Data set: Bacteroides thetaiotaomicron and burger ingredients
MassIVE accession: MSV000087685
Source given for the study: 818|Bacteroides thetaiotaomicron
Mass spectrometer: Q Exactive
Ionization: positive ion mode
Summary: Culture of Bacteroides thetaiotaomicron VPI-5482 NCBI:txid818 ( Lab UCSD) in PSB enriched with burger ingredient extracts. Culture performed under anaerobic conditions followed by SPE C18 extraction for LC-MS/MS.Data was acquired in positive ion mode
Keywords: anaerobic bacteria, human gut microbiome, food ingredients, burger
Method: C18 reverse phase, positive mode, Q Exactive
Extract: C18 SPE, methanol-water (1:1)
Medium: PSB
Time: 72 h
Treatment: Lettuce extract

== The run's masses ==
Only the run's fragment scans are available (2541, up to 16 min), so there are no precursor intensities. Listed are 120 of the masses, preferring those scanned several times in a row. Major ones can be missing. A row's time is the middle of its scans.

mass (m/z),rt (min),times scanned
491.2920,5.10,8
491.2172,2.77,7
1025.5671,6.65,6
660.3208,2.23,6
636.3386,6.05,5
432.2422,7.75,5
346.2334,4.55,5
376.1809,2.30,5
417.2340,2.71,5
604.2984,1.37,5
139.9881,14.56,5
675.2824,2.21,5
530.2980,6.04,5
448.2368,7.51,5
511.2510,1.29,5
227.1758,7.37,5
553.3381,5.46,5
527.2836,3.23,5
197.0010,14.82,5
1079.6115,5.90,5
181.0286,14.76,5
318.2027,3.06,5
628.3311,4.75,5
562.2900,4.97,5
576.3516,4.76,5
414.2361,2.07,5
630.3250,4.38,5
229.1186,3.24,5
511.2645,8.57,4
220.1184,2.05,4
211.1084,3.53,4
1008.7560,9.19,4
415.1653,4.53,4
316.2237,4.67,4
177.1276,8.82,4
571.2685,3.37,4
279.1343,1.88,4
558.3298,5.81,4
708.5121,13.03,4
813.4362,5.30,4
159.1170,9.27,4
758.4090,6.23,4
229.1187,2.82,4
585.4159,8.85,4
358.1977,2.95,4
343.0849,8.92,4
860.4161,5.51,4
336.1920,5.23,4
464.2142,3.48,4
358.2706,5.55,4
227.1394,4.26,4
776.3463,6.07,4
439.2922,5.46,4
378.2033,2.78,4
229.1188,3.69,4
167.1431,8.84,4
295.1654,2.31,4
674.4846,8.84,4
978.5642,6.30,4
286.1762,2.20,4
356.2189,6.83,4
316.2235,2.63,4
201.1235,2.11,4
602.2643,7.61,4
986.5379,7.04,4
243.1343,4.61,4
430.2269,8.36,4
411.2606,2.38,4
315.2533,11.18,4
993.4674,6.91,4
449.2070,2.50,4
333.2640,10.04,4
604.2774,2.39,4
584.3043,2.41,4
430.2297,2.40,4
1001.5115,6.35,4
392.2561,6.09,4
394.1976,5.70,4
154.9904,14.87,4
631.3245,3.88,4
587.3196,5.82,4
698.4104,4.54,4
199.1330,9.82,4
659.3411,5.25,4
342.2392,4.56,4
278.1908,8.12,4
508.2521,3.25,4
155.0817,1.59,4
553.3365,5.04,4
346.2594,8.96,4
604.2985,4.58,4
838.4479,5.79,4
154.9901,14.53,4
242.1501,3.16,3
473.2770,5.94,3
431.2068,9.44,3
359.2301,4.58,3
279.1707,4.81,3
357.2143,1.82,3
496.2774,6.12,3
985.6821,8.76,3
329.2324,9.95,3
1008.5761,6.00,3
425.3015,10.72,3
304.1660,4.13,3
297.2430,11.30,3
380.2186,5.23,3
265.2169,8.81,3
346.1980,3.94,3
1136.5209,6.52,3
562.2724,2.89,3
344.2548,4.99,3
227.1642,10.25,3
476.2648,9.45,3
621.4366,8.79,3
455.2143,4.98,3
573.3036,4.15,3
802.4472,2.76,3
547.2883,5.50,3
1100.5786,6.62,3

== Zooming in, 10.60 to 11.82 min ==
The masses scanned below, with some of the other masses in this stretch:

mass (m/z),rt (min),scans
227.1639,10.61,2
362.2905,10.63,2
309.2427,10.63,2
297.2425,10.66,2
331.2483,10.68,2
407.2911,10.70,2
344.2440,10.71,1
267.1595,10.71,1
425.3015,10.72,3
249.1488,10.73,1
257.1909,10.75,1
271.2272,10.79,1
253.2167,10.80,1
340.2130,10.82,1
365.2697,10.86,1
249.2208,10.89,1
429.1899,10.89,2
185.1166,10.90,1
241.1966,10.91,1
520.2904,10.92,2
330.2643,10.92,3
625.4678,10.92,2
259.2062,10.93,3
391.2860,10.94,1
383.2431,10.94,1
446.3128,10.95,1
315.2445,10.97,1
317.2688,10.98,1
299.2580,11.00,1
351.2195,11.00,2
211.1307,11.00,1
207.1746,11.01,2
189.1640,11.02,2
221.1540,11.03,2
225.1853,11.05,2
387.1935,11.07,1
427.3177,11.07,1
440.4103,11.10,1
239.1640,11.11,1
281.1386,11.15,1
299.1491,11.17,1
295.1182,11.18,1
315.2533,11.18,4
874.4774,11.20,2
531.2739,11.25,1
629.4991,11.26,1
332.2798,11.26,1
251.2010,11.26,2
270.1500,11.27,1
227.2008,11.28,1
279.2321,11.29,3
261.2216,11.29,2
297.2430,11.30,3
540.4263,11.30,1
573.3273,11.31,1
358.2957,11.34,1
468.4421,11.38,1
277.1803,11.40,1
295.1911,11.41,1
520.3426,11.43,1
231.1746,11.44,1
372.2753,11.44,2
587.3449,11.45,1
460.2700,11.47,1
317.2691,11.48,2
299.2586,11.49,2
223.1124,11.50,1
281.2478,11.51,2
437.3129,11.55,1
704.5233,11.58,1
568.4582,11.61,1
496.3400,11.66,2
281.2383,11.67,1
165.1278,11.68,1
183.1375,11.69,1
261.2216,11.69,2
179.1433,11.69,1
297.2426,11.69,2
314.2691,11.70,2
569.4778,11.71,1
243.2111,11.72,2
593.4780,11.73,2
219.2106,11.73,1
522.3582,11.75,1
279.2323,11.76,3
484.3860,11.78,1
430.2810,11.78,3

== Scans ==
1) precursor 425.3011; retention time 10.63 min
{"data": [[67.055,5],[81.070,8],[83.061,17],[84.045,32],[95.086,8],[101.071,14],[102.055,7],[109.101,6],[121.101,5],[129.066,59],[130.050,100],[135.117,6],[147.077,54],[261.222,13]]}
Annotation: Likely formula C23H40N2O5 ([M+H]+, ion C23H41N2O5+). Confidence 0.90.
Fragment ions: 261.222: C18H29O+ (C5H12N2O4 lost) | 147.077: C5H11N2O3+ | 135.117: C10H15+ | 130.050: C5H8NO3+ | 129.066: C5H9N2O2+ | 121.101: C9H13+ | 109.101: C8H13+ | 102.055: C4H8NO2+ | 101.071: C4H9N2O+ | 95.086: C7H11+ | 84.045: C4H6NO+ | 83.061: C4H7N2+ | 81.070: C6H9+ | 67.055: C5H7+

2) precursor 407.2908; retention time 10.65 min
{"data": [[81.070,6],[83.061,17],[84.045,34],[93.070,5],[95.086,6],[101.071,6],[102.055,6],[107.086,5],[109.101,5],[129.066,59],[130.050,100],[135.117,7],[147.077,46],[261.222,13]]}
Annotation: Appears at about the same time as scan 1, and together they fit one molecule, C23H40N2O5, as [M+H]+ there and [M+H-H2O]+ here. Without that clue: FA 18:3 amide of glutamine, C23H38N2O4, [M+H]+ (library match).
Fragment ions: 261.222: C18H29O+ (C5H10N2O3 lost) | 147.077: C5H11N2O3+ | 135.117: C10H15+ | 130.050: C5H8NO3+ | 129.066: C5H9N2O2+ | 109.101: C8H13+ | 107.086: C8H11+ | 102.055: C4H8NO2+ | 101.071: C4H9N2O+ | 95.086: C7H11+ | 93.070: C7H9+ | 84.045: C4H6NO+ | 83.061: C4H7N2+ | 81.070: C6H9+

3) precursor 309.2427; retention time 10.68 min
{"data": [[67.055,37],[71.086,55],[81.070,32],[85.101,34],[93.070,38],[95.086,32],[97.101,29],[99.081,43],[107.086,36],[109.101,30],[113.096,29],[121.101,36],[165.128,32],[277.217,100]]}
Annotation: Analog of FA 18:3;O; mass difference +14.0157, +CH2. Formula C19H32O3, [M+H]+. Likely change: one more CH2 (methylated form or homolog). The scaffold is a hypothesis.
Fragment ions: 277.217: C18H29O2+ (CH4O lost) | 165.128: C11H17O+ (C8H16O2 lost) | 121.101: C9H13+ (C10H20O3 lost) | 113.096: C7H13O+ (C12H20O2 lost) | 109.101: C8H13+ | 107.086: C8H11+ | 99.081: C6H11O+ | 97.101: C7H13+ | 95.086: C7H11+ | 93.070: C7H9+ | 85.101: C6H13+ | 81.070: C6H9+ | 71.086: C5H11+ | 67.055: C5H7+

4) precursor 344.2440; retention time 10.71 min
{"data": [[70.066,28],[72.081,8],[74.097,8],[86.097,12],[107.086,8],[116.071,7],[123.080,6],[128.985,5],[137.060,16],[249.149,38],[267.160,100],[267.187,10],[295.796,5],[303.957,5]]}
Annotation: Ion formula C18H34NO5+; adduct and structure open. Confidence 0.93.
Fragment ions: 267.160: C15H23O4+ | 249.149: C15H21O3+ | 137.060: C8H9O2+ | 123.080: C8H11O+ | 107.086: C8H11+

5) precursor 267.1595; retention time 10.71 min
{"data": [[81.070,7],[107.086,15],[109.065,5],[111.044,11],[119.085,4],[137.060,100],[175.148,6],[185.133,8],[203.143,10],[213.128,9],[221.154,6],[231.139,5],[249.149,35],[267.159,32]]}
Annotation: Ion formula C15H23O4+; adduct and structure open. Confidence 1.00.
Fragment ions: 267.159: C15H23O4+ (precursor) | 249.149: C15H21O3+ (H2O lost) | 231.139: C15H19O2+ (2 H2O lost) | 221.154: C14H21O2+ (CH2O2 lost) | 213.128: C15H17O+ (3 H2O lost) | 203.143: C14H19O+ (CH2O2 + H2O lost) | 185.133: C14H17+ | 175.148: C13H19+ (C2H4O4 lost) | 137.060: C8H9O2+ (C7H14O2 lost) | 119.085: C9H11+ (C6H12O4 lost) | 111.044: C6H7O2+ (C9H16O2 lost) | 109.065: C7H9O+ (C8H14O3 lost) | 107.086: C8H11+ (C7H12O4 lost) | 81.070: C6H9+ (C9H14O4 lost)

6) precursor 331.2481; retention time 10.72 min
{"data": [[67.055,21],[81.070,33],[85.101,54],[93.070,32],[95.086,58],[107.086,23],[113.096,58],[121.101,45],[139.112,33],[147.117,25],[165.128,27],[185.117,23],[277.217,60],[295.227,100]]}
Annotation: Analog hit: FA 18:1;O2 | [M+H]+ | delta +15.9949 | +O. That gives C18H34O5 ([M+H]+). Treat the relationship as a lead only.
Fragment ions: 295.227: C18H31O3+ (2 H2O lost) | 277.217: C18H29O2+ (3 H2O lost) | 165.128: C11H17O+ | 147.117: C11H15+ | 139.112: C9H15O+ (C9H20O4 lost) | 121.101: C9H13+ | 113.096: C7H13O+ | 107.086: C8H11+ | 95.086: C7H11+ | 93.070: C7H9+ | 85.101: C6H13+ | 81.070: C6H9+ | 67.055: C5H7+

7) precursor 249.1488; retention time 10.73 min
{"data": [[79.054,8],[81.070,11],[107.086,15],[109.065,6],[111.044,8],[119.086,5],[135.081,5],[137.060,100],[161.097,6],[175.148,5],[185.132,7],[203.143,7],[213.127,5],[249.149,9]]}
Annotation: Ion formula C15H21O3+; adduct and structure open. Confidence 1.00.
Fragment ions: 249.149: C15H21O3+ (precursor) | 213.127: C15H17O+ (2 H2O lost) | 203.143: C14H19O+ (CH2O2 lost) | 185.132: C14H17+ (CH2O2 + H2O lost) | 175.148: C13H19+ (C2H2O3 lost) | 161.097: C11H13O+ (C4H8O2 lost) | 137.060: C8H9O2+ (C7H12O lost) | 135.081: C9H11O+ (C6H10O2 lost) | 119.086: C9H11+ (C6H10O3 lost) | 111.044: C6H7O2+ (C9H14O lost) | 109.065: C7H9O+ (C8H12O2 lost) | 107.086: C8H11+ (C7H10O3 lost) | 81.070: C6H9+ (C9H12O3 lost) | 79.054: C6H7+ (C9H14O3 lost)

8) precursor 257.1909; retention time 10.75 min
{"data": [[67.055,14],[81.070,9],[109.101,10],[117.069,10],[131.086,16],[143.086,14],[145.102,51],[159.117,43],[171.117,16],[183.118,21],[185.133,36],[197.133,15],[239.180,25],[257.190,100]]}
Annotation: Ion formula C18H25O+; adduct and structure open. Confidence 1.00.
Fragment ions: 257.190: C18H25O+ (precursor) | 239.180: C18H23+ (H2O lost) | 197.133: C15H17+ (C3H8O lost) | 185.133: C14H17+ (C4H8O lost) | 183.118: C14H15+ (C4H10O lost) | 171.117: C13H15+ (C5H10O lost) | 159.117: C12H15+ (C6H10O lost) | 145.102: C11H13+ (C7H12O lost) | 143.086: C11H11+ (C7H14O lost) | 131.086: C10H11+ (C8H14O lost) | 117.069: C9H9+ (C9H16O lost) | 109.101: C8H13+ (C10H12O lost) | 81.070: C6H9+ (C12H16O lost) | 67.055: C5H7+ (C13H18O lost)

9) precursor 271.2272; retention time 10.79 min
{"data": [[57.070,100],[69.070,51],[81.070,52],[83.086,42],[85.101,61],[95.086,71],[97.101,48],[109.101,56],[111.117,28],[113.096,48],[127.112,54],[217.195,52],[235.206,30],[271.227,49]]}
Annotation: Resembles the [M+H]+ spectrum of FA 18:2;O (m/z 297.2424); the precursor differs by -C2H2. Formula C16H30O3, [M+H]+. Treat the relationship as a lead only.
Fragment ions: 271.227: C16H31O3+ (precursor) | 235.206: C16H27O+ (2 H2O lost) | 217.195: C16H25+ (3 H2O lost) | 127.112: C8H15O+ (C8H16O2 lost) | 113.096: C7H13O+ (C9H18O2 lost) | 111.117: C8H15+ (C8H16O3 lost) | 109.101: C8H13+ (C8H18O3 lost) | 97.101: C7H13+ (C9H18O3 lost) | 95.086: C7H11+ (C9H20O3 lost) | 85.101: C6H13+ (C10H18O3 lost) | 83.086: C6H11+ (C10H20O3 lost) | 81.070: C6H9+ (C10H22O3 lost) | 69.070: C5H9+ | 57.070: C4H9+

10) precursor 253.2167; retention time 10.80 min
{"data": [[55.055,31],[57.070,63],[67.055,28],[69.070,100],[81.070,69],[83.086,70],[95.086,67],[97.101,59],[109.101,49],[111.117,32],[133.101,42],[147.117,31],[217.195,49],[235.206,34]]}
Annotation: Appears at about the same time as scan 9, and the two masses fit one molecule, C16H30O3, as [M+H]+ there and [M+H-H2O]+ here. The ion is then C16H29O2+.
Fragment ions: 235.206: C16H27O+ (H2O lost) | 217.195: C16H25+ (2 H2O lost) | 133.101: C10H13+ | 111.117: C8H15+ (C8H14O2 lost) | 109.101: C8H13+ (C8H16O2 lost) | 97.101: C7H13+ (C9H16O2 lost) | 95.086: C7H11+ (C9H18O2 lost) | 83.086: C6H11+ (C10H18O2 lost) | 81.070: C6H9+ (C10H20O2 lost) | 69.070: C5H9+ (C11H20O2 lost) | 67.055: C5H7+ (C11H22O2 lost) | 57.070: C4H9+ (C12H20O2 lost) | 55.055: C4H7+ (C12H22O2 lost)

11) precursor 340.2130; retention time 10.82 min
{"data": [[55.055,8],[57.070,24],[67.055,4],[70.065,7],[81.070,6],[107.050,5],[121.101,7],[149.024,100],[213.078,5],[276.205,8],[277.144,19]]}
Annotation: Likely formula C18H26O5 ([M+NH4]+, ion C18H30NO5+). Confidence 0.94.
Fragment ions: 277.144: C16H21O4+ | 149.024: C8H5O3+ | 121.101: C9H13+ | 107.050: C7H7O+ | 81.070: C6H9+ | 67.055: C5H7+ | 57.070: C4H9+ | 55.055: C4H7+

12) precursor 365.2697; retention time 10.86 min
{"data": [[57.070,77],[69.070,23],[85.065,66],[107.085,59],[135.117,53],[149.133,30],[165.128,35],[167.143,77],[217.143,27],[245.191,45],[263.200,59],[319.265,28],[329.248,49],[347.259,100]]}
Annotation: Ion formula C22H37O4+; adduct and structure open. Confidence 0.92.
Fragment ions: 347.259: C22H35O3+ (H2O lost) | 329.248: C22H33O2+ (2 H2O lost) | 263.200: C17H27O2+ (C5H10O2 lost) | 245.191: C17H25O+ (C5H12O3 lost) | 217.143: C11H21O4+ (C11H16 lost) | 167.143: C11H19O+ (C11H18O3 lost) | 165.128: C11H17O+ | 149.133: C11H17+ | 135.117: C10H15+ | 107.085: C8H11+ | 85.065: C5H9O+ | 69.070: C5H9+ | 57.070: C4H9+

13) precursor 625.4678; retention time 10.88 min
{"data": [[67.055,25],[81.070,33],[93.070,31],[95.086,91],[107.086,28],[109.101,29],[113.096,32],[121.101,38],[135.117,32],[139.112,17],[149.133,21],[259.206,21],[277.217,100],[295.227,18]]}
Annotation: Ion formula C36H65O8+; adduct and structure open. Confidence 1.00.
Fragment ions: 295.227: C18H31O3+ | 277.217: C18H29O2+ | 259.206: C18H27O+ | 149.133: C11H17+ | 139.112: C9H15O+ | 135.117: C10H15+ | 121.101: C9H13+ | 113.096: C7H13O+ | 109.101: C8H13+ | 107.086: C8H11+ | 95.086: C7H11+ | 93.070: C7H9+ | 81.070: C6H9+ | 67.055: C5H7+

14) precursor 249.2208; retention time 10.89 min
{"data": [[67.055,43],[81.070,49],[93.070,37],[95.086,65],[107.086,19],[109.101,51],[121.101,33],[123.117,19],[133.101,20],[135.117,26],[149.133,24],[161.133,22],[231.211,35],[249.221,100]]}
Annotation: Ion formula C17H29O+; adduct and structure open. Confidence 1.00.
Fragment ions: 249.221: C17H29O+ (precursor) | 231.211: C17H27+ (H2O lost) | 161.133: C12H17+ (C5H12O lost) | 149.133: C11H17+ (C6H12O lost) | 135.117: C10H15+ (C7H14O lost) | 133.101: C10H13+ (C7H16O lost) | 123.117: C9H15+ (C8H14O lost) | 121.101: C9H13+ (C8H16O lost) | 109.101: C8H13+ (C9H16O lost) | 107.086: C8H11+ (C9H18O lost) | 95.086: C7H11+ (C10H18O lost) | 93.070: C7H9+ (C10H20O lost) | 81.070: C6H9+ (C11H20O lost) | 67.055: C5H7+ (C12H22O lost)

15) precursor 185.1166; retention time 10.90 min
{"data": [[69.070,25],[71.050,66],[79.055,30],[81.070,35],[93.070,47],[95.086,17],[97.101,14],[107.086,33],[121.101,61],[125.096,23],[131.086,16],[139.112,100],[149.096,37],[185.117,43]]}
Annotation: Ion formula C10H17O3+; adduct and structure open. Confidence 1.00.
Fragment ions: 185.117: C10H17O3+ (precursor) | 149.096: C10H13O+ (2 H2O lost) | 139.112: C9H15O+ (CH2O2 lost) | 131.086: C10H11+ (3 H2O lost) | 125.096: C8H13O+ (C2H4O2 lost) | 121.101: C9H13+ (CH2O2 + H2O lost) | 107.086: C8H11+ (C2H6O3 lost) | 97.101: C7H13+ (C3H4O3 lost) | 95.086: C7H11+ (C3H6O3 lost) | 93.070: C7H9+ (C3H8O3 lost) | 81.070: C6H9+ (C4H8O3 lost) | 79.055: C6H7+ (C4H10O3 lost) | 71.050: C4H7O+ (C6H10O2 lost) | 69.070: C5H9+ (C5H8O3 lost)

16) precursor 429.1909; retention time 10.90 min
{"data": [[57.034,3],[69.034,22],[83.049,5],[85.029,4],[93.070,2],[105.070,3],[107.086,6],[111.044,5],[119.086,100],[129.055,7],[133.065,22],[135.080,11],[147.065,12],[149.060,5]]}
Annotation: Ion formula C24H29O7+; adduct and structure open. Confidence 0.94.
Fragment ions: 149.060: C9H9O2+ | 147.065: C6H11O4+ | 135.080: C9H11O+ | 133.065: C9H9O+ | 129.055: C6H9O3+ | 119.086: C9H11+ | 111.044: C6H7O2+ | 107.086: C8H11+ | 85.029: C4H5O2+ | 83.049: C5H7O+ | 69.034: C4H5O+

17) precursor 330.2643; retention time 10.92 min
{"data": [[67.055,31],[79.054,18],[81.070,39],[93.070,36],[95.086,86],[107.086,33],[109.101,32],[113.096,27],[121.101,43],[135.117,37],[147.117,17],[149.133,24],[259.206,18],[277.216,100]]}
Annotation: Likely formula C18H32O4 ([M+NH4]+, ion C18H36NO4+). Confidence 0.93. Likely class: Fatty Acyls.
Fragment ions: 277.216: C18H29O2+ (2 H2O + NH3 lost) | 259.206: C18H27O+ | 149.133: C11H17+ | 147.117: C11H15+ | 135.117: C10H15+ | 121.101: C9H13+ | 113.096: C7H13O+ | 109.101: C8H13+ | 107.086: C8H11+ | 95.086: C7H11+ | 93.070: C7H9+ | 81.070: C6H9+ | 79.054: C6H7+ | 67.055: C5H7+

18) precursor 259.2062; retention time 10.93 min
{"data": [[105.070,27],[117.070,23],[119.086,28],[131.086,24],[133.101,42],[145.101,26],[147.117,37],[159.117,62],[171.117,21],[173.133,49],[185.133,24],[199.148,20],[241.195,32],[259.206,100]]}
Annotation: Ion formula C18H27O+; adduct and structure open. Confidence 1.00.
Fragment ions: 259.206: C18H27O+ (precursor) | 241.195: C18H25+ (H2O lost) | 199.148: C15H19+ (C3H8O lost) | 185.133: C14H17+ (C4H10O lost) | 173.133: C13H17+ (C5H10O lost) | 171.117: C13H15+ (C5H12O lost) | 159.117: C12H15+ (C6H12O lost) | 147.117: C11H15+ (C7H12O lost) | 145.101: C11H13+ (C7H14O lost) | 133.101: C10H13+ (C8H14O lost) | 131.086: C10H11+ (C8H16O lost) | 119.086: C9H11+ (C9H16O lost) | 117.070: C9H9+ (C9H18O lost) | 105.070: C8H9+ (C10H18O lost)

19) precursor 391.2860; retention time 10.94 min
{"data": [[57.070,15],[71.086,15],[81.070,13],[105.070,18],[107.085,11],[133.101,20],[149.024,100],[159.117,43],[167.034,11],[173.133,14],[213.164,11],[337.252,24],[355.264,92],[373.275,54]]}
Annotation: Ion formula C24H39O4+; adduct and structure open. Confidence 1.00.
Fragment ions: 373.275: C24H37O3+ (H2O lost) | 355.264: C24H35O2+ (2 H2O lost) | 337.252: C24H33O+ (3 H2O lost) | 213.164: C16H21+ (C8H18O4 lost) | 173.133: C13H17+ | 167.034: C8H7O4+ | 159.117: C12H15+ | 149.024: C8H5O3+ | 133.101: C10H13+ | 107.085: C8H11+ | 105.070: C8H9+ | 81.070: C6H9+ | 71.086: C5H11+ | 57.070: C4H9+

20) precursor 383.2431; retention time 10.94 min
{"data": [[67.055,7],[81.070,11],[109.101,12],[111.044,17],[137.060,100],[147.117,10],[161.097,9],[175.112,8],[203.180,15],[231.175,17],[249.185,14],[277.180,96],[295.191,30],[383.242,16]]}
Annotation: Ion formula C21H35O6+; adduct and structure open. Confidence 0.90.
Fragment ions: 383.242: C21H35O6+ (precursor) | 295.191: C17H27O4+ (C4H8O2 lost) | 277.180: C17H25O3+ (C4H10O3 lost) | 249.185: C16H25O2+ (C5H10O4 lost) | 231.175: C16H23O+ (C5H12O5 lost) | 203.180: C15H23+ (C6H12O6 lost) | 175.112: C12H15O+ | 161.097: C11H13O+ | 147.117: C11H15+ | 137.060: C8H9O2+ | 111.044: C6H7O2+ | 109.101: C8H13+ | 81.070: C6H9+ | 67.055: C5H7+

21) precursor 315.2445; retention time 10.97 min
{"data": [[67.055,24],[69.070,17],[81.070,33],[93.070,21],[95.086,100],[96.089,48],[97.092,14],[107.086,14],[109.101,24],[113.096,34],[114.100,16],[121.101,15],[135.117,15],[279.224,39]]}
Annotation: Losses from the precursor: 2 H2O to 279.224. Fragments with one fitting formula: 135.117 C10H15+, 121.101 C9H13+, 113.096 C7H13O+, 109.101 C8H13+, 107.086 C8H11+, 95.086 C7H11+, 93.070 C7H9+, 81.070 C6H9+, 69.070 C5H9+, 67.055 C5H7+.

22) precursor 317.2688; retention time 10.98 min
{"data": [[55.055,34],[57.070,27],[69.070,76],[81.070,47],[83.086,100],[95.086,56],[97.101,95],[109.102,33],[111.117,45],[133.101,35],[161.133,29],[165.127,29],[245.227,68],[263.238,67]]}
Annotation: Likely formula C18H36O4 ([M+H]+, ion C18H37O4+). Confidence 0.98.
Fragment ions: 263.238: C18H31O+ (3 H2O lost) | 245.227: C18H29+ | 165.127: C11H17O+ | 161.133: C12H17+ | 133.101: C10H13+ | 111.117: C8H15+ | 109.102: C8H13+ | 97.101: C7H13+ | 95.086: C7H11+ | 83.086: C6H11+ | 81.070: C6H9+ | 69.070: C5H9+ | 57.070: C4H9+ | 55.055: C4H7+

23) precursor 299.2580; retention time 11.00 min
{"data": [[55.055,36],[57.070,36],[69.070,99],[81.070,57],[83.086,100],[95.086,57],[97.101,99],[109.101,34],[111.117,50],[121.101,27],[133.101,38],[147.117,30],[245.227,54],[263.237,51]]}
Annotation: Elutes with scan 22, and together they fit one molecule, C18H36O4, as [M+H]+ there and [M+H-H2O]+ here. The ion is then C18H35O3+.
Fragment ions: 263.237: C18H31O+ (2 H2O lost) | 245.227: C18H29+ (3 H2O lost) | 147.117: C11H15+ | 133.101: C10H13+ | 121.101: C9H13+ | 111.117: C8H15+ (C10H20O3 lost) | 109.101: C8H13+ (C10H22O3 lost) | 97.101: C7H13+ | 95.086: C7H11+ | 83.086: C6H11+ | 81.070: C6H9+ | 69.070: C5H9+ | 57.070: C4H9+ | 55.055: C4H7+

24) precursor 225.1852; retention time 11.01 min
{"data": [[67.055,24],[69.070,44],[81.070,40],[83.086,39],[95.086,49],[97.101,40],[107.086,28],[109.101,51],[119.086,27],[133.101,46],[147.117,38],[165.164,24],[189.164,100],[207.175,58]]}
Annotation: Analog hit: 12-Hydroxy lauric acid | O=C(O)CCCCCCCCCCCO | [M+H-H2O]+ | delta +26.0157 | +C2H2. Ion formula C14H25O2+. Likely change: C2H2 more (two carbons and a double bond). Treat the relationship as a lead only.
Fragment ions: 207.175: C14H23O+ (H2O lost) | 189.164: C14H21+ (2 H2O lost) | 165.164: C12H21+ (C2H4O2 lost) | 147.117: C11H15+ | 119.086: C9H11+ | 109.101: C8H13+ (C6H12O2 lost) | 107.086: C8H11+ (C6H14O2 lost) | 97.101: C7H13+ (C7H12O2 lost) | 95.086: C7H11+ (C7H14O2 lost) | 83.086: C6H11+ (C8H14O2 lost) | 81.070: C6H9+ (C8H16O2 lost) | 69.070: C5H9+ (C9H16O2 lost) | 67.055: C5H7+ (C9H18O2 lost)

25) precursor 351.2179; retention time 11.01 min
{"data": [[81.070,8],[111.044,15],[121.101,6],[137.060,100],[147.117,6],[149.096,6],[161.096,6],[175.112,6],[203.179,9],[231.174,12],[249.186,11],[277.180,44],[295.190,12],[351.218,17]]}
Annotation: Ion formula C20H31O5+; adduct and structure open. Confidence 0.99.
Fragment ions: 351.218: C20H31O5+ (precursor) | 295.190: C17H27O4+ (C3H4O lost) | 277.180: C17H25O3+ (C3H6O2 lost) | 249.186: C16H25O2+ (C4H6O3 lost) | 231.174: C16H23O+ (C4H8O4 lost) | 203.179: C15H23+ (C5H8O5 lost) | 175.112: C12H15O+ (C8H16O4 lost) | 161.096: C11H13O+ (C9H18O4 lost) | 149.096: C10H13O+ | 147.117: C11H15+ | 137.060: C8H9O2+ | 121.101: C9H13+ | 111.044: C6H7O2+ | 81.070: C6H9+

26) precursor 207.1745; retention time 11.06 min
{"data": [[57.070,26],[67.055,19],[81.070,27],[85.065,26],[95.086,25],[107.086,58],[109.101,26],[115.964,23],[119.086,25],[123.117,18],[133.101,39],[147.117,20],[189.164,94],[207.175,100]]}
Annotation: The ion is best explained as C14H23O+.
Fragment ions: 207.175: C14H23O+ (precursor) | 189.164: C14H21+ (H2O lost) | 147.117: C11H15+ (C3H8O lost) | 133.101: C10H13+ (C4H10O lost) | 123.117: C9H15+ (C5H8O lost) | 119.086: C9H11+ (C5H12O lost) | 109.101: C8H13+ (C6H10O lost) | 107.086: C8H11+ (C6H12O lost) | 95.086: C7H11+ (C7H12O lost) | 85.065: C5H9O+ (C9H14 lost) | 81.070: C6H9+ (C8H14O lost) | 67.055: C5H7+ (C9H16O lost) | 57.070: C4H9+ (C10H14O lost)

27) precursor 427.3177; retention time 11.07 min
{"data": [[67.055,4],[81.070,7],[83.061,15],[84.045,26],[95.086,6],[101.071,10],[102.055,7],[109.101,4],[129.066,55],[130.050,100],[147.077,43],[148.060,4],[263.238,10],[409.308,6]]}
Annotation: Likely formula C23H42N2O5 ([M+H]+, ion C23H43N2O5+). Confidence 0.95.
Fragment ions: 409.308: C23H41N2O4+ (H2O lost) | 263.238: C18H31O+ (C5H12N2O4 lost) | 147.077: C5H11N2O3+ | 130.050: C5H8NO3+ | 129.066: C5H9N2O2+ | 109.101: C8H13+ | 102.055: C4H8NO2+ | 101.071: C4H9N2O+ | 95.086: C7H11+ | 84.045: C4H6NO+ | 83.061: C4H7N2+ | 81.070: C6H9+

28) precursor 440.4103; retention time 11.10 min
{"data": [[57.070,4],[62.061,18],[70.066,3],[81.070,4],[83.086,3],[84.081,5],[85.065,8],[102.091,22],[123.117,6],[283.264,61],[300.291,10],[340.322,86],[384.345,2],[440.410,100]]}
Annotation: Likely formula C27H53NO3 ([M+H]+, ion C27H54NO3+). Confidence 0.98.
Structure candidates for C27H53NO3 [M+H]+, most likely first: CCCCCCCCCCCCCCCC(=O)OCCN1C(C)(C)CC(O)CC1(C)C (in silico) 20% | something else 80%
Fragment ions: 440.410: C27H54NO3+ (precursor) | 340.322: C21H42NO2+ (C6H12O lost) | 300.291: C18H38NO2+ (C9H16O lost) | 283.264: C18H35O2+ (C9H19NO lost) | 123.117: C9H15+ | 102.091: C5H12NO+ | 85.065: C5H9O+ | 84.081: C5H10N+ | 81.070: C6H9+ | 62.061: C2H8NO+ | 57.070: C4H9+

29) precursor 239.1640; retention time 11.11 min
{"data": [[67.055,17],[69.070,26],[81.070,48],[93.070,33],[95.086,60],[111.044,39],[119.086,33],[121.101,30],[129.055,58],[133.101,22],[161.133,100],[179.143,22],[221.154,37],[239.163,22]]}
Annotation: Ion formula C14H23O3+; adduct and structure open. Confidence 1.00.
Fragment ions: 239.163: C14H23O3+ (precursor) | 221.154: C14H21O2+ (H2O lost) | 179.143: C12H19O+ (C2H4O2 lost) | 161.133: C12H17+ (C2H6O3 lost) | 133.101: C10H13+ (C4H10O3 lost) | 129.055: C6H9O3+ (C8H14 lost) | 121.101: C9H13+ (C5H10O3 lost) | 119.086: C9H11+ (C5H12O3 lost) | 111.044: C6H7O2+ (C8H16O lost) | 95.086: C7H11+ (C7H12O3 lost) | 93.070: C7H9+ (C7H14O3 lost) | 81.070: C6H9+ (C8H14O3 lost) | 69.070: C5H9+ (C9H14O3 lost) | 67.055: C5H7+ (C9H16O3 lost)

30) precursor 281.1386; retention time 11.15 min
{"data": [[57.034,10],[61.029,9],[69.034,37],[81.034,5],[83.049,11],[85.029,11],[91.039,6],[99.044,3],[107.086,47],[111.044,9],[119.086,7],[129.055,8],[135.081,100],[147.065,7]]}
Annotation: Ion formula C15H21O5+; adduct and structure open. Confidence 1.00.
Structure candidates for C15H22O6 [M+H-H2O]+, most likely first: Cc1ccc(C2OC(CO)C(O)C(C(O)CO)O2)cc1C 27% | Cc1ccc(C2OCC(O)C(C(O)C(O)CO)O2)cc1C 9% | Cc1ccc(C2OCC(O)C(C(O)C(O)CO)O2)c(C)c1 7% | something else 57%
Fragment ions: 147.065: C6H11O4+ (C9H10O lost) | 135.081: C9H11O+ (C6H10O4 lost) | 129.055: C6H9O3+ (C9H12O2 lost) | 119.086: C9H11+ (C6H10O5 lost) | 111.044: C6H7O2+ (C9H14O3 lost) | 107.086: C8H11+ (C7H10O5 lost) | 91.039: C3H7O3+ (C12H14O2 lost) | 85.029: C4H5O2+ (C11H16O3 lost) | 83.049: C5H7O+ (C10H14O4 lost) | 81.034: C5H5O+ | 69.034: C4H5O+ | 61.029: C2H5O2+ | 57.034: C3H5O+

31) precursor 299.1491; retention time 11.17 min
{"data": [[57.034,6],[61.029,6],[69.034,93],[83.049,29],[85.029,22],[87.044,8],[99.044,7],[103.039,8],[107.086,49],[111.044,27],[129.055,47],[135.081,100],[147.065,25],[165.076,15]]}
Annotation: Likely formula C15H22O6 ([M+H]+, ion C15H23O6+). Confidence 0.98.
Structure candidates for C15H22O6 [M+H]+, most likely first: Cc1ccc(C2OCC(O)C(C(O)C(O)CO)O2)cc1C 14% | Cc1ccc(C2OC(CO)C(O)C(C(O)CO)O2)cc1C 11% | Cc1ccc(C2OCC(O)C(C(O)C(O)CO)O2)c(C)c1 5% | something else 70%
Fragment ions: 165.076: C6H13O5+ (C9H10O lost) | 147.065: C6H11O4+ (C9H12O2 lost) | 135.081: C9H11O+ (C6H12O5 lost) | 129.055: C6H9O3+ (C9H14O3 lost) | 111.044: C6H7O2+ (C9H16O4 lost) | 107.086: C8H11+ (C7H12O6 lost) | 103.039: C4H7O3+ (C11H16O3 lost) | 99.044: C5H7O2+ | 87.044: C4H7O2+ | 85.029: C4H5O2+ | 83.049: C5H7O+ | 69.034: C4H5O+ | 61.029: C2H5O2+ | 57.034: C3H5O+

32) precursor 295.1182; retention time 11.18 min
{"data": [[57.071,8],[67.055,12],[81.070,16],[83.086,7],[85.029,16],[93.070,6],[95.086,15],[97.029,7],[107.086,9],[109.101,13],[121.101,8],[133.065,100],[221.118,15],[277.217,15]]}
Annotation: Ion formula C15H19O6+; adduct and structure open. Confidence 0.99.
Fragment ions: 221.118: C13H17O3+ (C2H2O3 lost) | 133.065: C9H9O+ (C6H10O5 lost) | 121.101: C9H13+ (C6H6O6 lost) | 109.101: C8H13+ (C7H6O6 lost) | 107.086: C8H11+ (C7H8O6 lost) | 97.029: C5H5O2+ (C10H14O4 lost) | 95.086: C7H11+ | 93.070: C7H9+ | 85.029: C4H5O2+ | 83.086: C6H11+ | 81.070: C6H9+ | 67.055: C5H7+ | 57.071: C4H9+

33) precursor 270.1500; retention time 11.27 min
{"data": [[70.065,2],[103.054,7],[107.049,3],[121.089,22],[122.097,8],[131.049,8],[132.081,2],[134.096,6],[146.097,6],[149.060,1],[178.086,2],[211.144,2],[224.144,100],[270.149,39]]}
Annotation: Likely formula C17H19NO2 ([M+H]+, ion C17H20NO2+). Confidence 1.00. Likely class: Carboxylic acids and derivatives.
Structure candidates for C17H19NO2 [M+H]+, most likely first: Cc1cc(C)cc(NC(Cc2ccccc2)C(=O)O)c1 (in silico) 12% | 2-(3,4-dimethylanilino)-3-phenylpropanoic acid, Cc1ccc(NC(Cc2ccccc2)C(=O)O)cc1C 3% | 2-(2,6-dimethylanilino)-3-phenylpropanoic acid, Cc1cccc(C)c1NC(Cc1ccccc1)C(=O)O 3% | something else 82%
Fragment ions: 270.149: C17H20NO2+ (precursor) | 224.144: C16H18N+ (CH2O2 lost) | 146.097: C10H12N+ (C7H8O2 lost) | 134.096: C9H12N+ (C8H8O2 lost) | 131.049: C9H7O+ (C8H13NO lost) | 122.097: C8H12N+ (C9H8O2 lost) | 121.089: C8H11N+• | 103.054: C8H7+ (C9H13NO2 lost)

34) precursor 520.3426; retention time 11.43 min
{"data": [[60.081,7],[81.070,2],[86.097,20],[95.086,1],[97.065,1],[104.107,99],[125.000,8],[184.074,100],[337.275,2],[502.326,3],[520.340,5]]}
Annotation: Ion formula C26H51NO7P+; adduct and structure open. Confidence 1.00.
Fragment ions: 520.340: C26H51NO7P+ (precursor) | 184.074: C5H15NO4P+ | 125.000: C2H6O4P+ | 104.107: C5H14NO+ | 86.097: C5H12N+ | 60.081: C3H10N+

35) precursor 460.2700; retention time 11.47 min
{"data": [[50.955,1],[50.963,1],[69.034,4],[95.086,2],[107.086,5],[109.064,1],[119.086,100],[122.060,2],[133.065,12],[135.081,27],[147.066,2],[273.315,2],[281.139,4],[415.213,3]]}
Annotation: Level 4: C26H38NO6+.
Fragment ions: 281.139: C15H21O5+ (C11H17NO lost) | 135.081: C9H11O+ | 133.065: C9H9O+ | 119.086: C9H11+ | 107.086: C8H11+

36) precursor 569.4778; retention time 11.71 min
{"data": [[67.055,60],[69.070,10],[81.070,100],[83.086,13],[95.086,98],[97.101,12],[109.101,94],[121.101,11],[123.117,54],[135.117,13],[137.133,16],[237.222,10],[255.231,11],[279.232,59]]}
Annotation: Tentative composition C34H65O6+. Confidence 0.69.
Fragment ions: 279.232: C18H31O2+ | 255.231: C16H31O2+ | 237.222: C16H29O+ | 137.133: C10H17+ | 135.117: C10H15+ | 123.117: C9H15+ | 121.101: C9H13+ | 109.101: C8H13+ | 97.101: C7H13+ | 95.086: C7H11+ | 83.086: C6H11+ | 81.070: C6H9+ | 69.070: C5H9+ | 67.055: C5H7+

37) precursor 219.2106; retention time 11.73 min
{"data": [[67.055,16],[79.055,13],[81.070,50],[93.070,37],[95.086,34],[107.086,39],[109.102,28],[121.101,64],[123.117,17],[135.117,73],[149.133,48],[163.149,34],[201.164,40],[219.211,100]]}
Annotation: Tentative composition C16H27+. This scan alone may not settle the call. Confidence 0.79.
Fragment ions: 219.211: C16H27+ (precursor) | 163.149: C12H19+ (C4H8 lost) | 149.133: C11H17+ (C5H10 lost) | 135.117: C10H15+ (C6H12 lost) | 123.117: C9H15+ (C7H12 lost) | 121.101: C9H13+ (C7H14 lost) | 109.102: C8H13+ (C8H14 lost) | 107.086: C8H11+ (C8H16 lost) | 95.086: C7H11+ (C9H16 lost) | 93.070: C7H9+ (C9H18 lost) | 81.070: C6H9+ (C10H18 lost) | 79.055: C6H7+ (C10H20 lost) | 67.055: C5H7+ (C11H20 lost)

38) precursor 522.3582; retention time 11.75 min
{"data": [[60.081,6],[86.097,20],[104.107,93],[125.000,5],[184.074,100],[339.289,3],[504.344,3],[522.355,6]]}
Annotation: Ion formula C26H53NO7P+; adduct and structure open. Confidence 1.00.
Fragment ions: 522.355: C26H53NO7P+ (precursor) | 184.074: C5H15NO4P+ | 125.000: C2H6O4P+ | 104.107: C5H14NO+ | 86.097: C5H12N+ | 60.081: C3H10N+

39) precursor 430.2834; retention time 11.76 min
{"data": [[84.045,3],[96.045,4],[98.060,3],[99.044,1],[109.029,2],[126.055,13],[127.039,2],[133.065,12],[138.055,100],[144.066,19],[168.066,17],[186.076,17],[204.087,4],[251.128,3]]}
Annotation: Fragments with one fitting formula: 168.066 C8H10NO3+, 144.066 C6H10NO3+, 138.055 C7H8NO2+, 126.055 C6H8NO2+.

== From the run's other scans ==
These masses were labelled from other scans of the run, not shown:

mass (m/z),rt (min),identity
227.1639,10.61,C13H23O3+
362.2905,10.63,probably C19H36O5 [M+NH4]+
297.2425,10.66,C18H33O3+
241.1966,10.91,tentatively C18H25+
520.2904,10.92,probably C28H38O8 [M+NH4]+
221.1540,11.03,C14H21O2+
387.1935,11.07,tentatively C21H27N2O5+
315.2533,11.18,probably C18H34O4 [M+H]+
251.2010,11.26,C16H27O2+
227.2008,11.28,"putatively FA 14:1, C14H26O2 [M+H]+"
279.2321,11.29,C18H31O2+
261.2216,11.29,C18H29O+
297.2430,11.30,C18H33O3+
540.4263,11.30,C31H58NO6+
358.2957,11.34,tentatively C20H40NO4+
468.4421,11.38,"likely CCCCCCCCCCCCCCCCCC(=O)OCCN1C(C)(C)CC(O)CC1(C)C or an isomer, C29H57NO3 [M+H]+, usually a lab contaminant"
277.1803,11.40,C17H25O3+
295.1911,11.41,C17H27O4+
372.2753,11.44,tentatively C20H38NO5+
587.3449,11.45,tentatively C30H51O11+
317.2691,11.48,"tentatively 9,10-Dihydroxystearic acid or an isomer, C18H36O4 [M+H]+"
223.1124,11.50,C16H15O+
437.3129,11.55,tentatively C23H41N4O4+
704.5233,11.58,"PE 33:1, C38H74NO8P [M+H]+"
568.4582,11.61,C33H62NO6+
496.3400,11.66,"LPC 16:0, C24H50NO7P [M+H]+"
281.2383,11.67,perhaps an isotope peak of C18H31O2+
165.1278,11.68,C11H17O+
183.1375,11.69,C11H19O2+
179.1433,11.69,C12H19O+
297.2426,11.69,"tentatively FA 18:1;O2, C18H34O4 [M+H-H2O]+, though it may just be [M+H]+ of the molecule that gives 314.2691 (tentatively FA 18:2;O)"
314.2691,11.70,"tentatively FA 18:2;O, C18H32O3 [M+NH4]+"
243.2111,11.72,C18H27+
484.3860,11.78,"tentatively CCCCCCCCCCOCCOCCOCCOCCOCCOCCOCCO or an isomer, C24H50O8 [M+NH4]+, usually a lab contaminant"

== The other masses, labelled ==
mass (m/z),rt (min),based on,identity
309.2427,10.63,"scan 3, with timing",probably [M+H-2H2O]+ of the molecule that gives 362.2905 (C19H36O5)
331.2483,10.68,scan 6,probably C18H34O5 [M+H]+
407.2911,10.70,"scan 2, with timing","putatively FA 18:3 amide of glutamine, C23H38N2O4 [M+H]+, though it may just be [M+H-H2O]+ of the molecule that gives 425.3015 (C23H40N2O5)"
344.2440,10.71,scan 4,C18H34NO5+
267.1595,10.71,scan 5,C15H23O4+
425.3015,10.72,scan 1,probably C23H40N2O5 [M+H]+
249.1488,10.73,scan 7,C15H21O3+
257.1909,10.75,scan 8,C18H25O+
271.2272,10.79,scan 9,probably C16H30O3 [M+H]+
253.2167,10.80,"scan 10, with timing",probably [M+H-H2O]+ of the molecule that gives 271.2272 (C16H30O3)
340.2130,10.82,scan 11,probably C18H26O5 [M+NH4]+
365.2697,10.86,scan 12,C22H37O4+
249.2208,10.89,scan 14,C17H29O+
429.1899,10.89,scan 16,C24H29O7+
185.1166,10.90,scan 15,C10H17O3+
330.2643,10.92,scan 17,probably C18H32O4 [M+NH4]+
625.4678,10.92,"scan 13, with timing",probably [2M+H]+ of the molecule that gives 330.2643 (C18H32O4)
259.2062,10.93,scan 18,C18H27O+
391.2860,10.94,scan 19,C24H39O4+
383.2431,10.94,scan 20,C21H35O6+
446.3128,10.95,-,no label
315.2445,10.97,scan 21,no label
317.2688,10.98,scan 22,probably C18H36O4 [M+H]+
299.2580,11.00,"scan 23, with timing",probably [M+H-H2O]+ of the molecule that gives 317.2688 (C18H36O4)
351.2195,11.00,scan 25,C20H31O5+
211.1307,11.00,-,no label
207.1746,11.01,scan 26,C14H23O+
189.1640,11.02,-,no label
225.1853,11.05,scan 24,C14H25O2+
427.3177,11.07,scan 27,probably C23H42N2O5 [M+H]+
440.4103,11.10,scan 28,probably C27H53NO3 [M+H]+
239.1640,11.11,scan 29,C14H23O3+
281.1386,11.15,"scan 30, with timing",probably [M+H-H2O]+ of the molecule that gives 299.1491 (C15H22O6)
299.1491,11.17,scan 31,probably C15H22O6 [M+H]+
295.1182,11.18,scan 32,C15H19O6+
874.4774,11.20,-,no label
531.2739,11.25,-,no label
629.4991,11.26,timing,probably [2M+H]+ of the molecule that gives 315.2533 (C18H34O4)
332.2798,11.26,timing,probably [M+NH4]+ of the molecule that gives 315.2533 (C18H34O4)
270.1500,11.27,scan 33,probably C17H19NO2 [M+H]+
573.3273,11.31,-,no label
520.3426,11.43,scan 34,C26H51NO7P+
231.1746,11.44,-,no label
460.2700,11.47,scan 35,C26H38NO6+
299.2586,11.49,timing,"probably [M+H-H2O]+ of the molecule that gives 317.2691 (tentatively 9,10-Dihydroxystearic acid or an isomer)"
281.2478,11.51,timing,"probably [M+H-2H2O]+ of the molecule that gives 317.2691 (tentatively 9,10-Dihydroxystearic acid or an isomer)"
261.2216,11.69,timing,probably [M+H-2H2O]+ of the molecule that gives 314.2691 (tentatively FA 18:2;O)
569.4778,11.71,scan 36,tentatively C34H65O6+
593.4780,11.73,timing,probably [2M+H]+ of the molecule that gives 314.2691 (tentatively FA 18:2;O)
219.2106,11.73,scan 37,tentatively C16H27+
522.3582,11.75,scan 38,C26H53NO7P+
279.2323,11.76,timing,probably [M+H-H2O]+ of the molecule that gives 314.2691 (tentatively FA 18:2;O)
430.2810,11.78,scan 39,no label

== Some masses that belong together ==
- At 10.63 min, 2 masses probably come from one molecule, C19H36O5: 362.2905 [M+NH4]+ and 309.2427 [M+H-2H2O]+.
- At 10.79 min, 2 masses probably come from one molecule, C16H30O3: 271.2272 [M+H]+ and 253.2167 [M+H-H2O]+.
- At 10.92 min, 2 masses probably come from one molecule, C18H32O4: 330.2643 [M+NH4]+ and 625.4678 [2M+H]+.
- At 10.98 min, 2 masses probably come from one molecule, C18H36O4: 317.2688 [M+H]+ and 299.2580 [M+H-H2O]+.
- At 11.17 min, 2 masses probably come from one molecule, C15H22O6: 299.1491 [M+H]+ and 281.1386 [M+H-H2O]+.
- At 11.18 min, 3 masses probably come from one molecule, C18H34O4: 315.2533 [M+H]+, 332.2798 [M+NH4]+ and 629.4991 [2M+H]+.
- At 11.48 min, 3 masses probably come from one molecule, tentatively 9,10-Dihydroxystearic acid or an isomer (C18H36O4): 317.2691 [M+H]+, 299.2586 [M+H-H2O]+ and 281.2478 [M+H-2H2O]+.
- At 11.70 min, 4 masses probably come from one molecule, tentatively FA 18:2;O (C18H32O3): 314.2691 [M+NH4]+, 279.2323 [M+H-H2O]+, 261.2216 [M+H-2H2O]+ and 593.4780 [2M+H]+.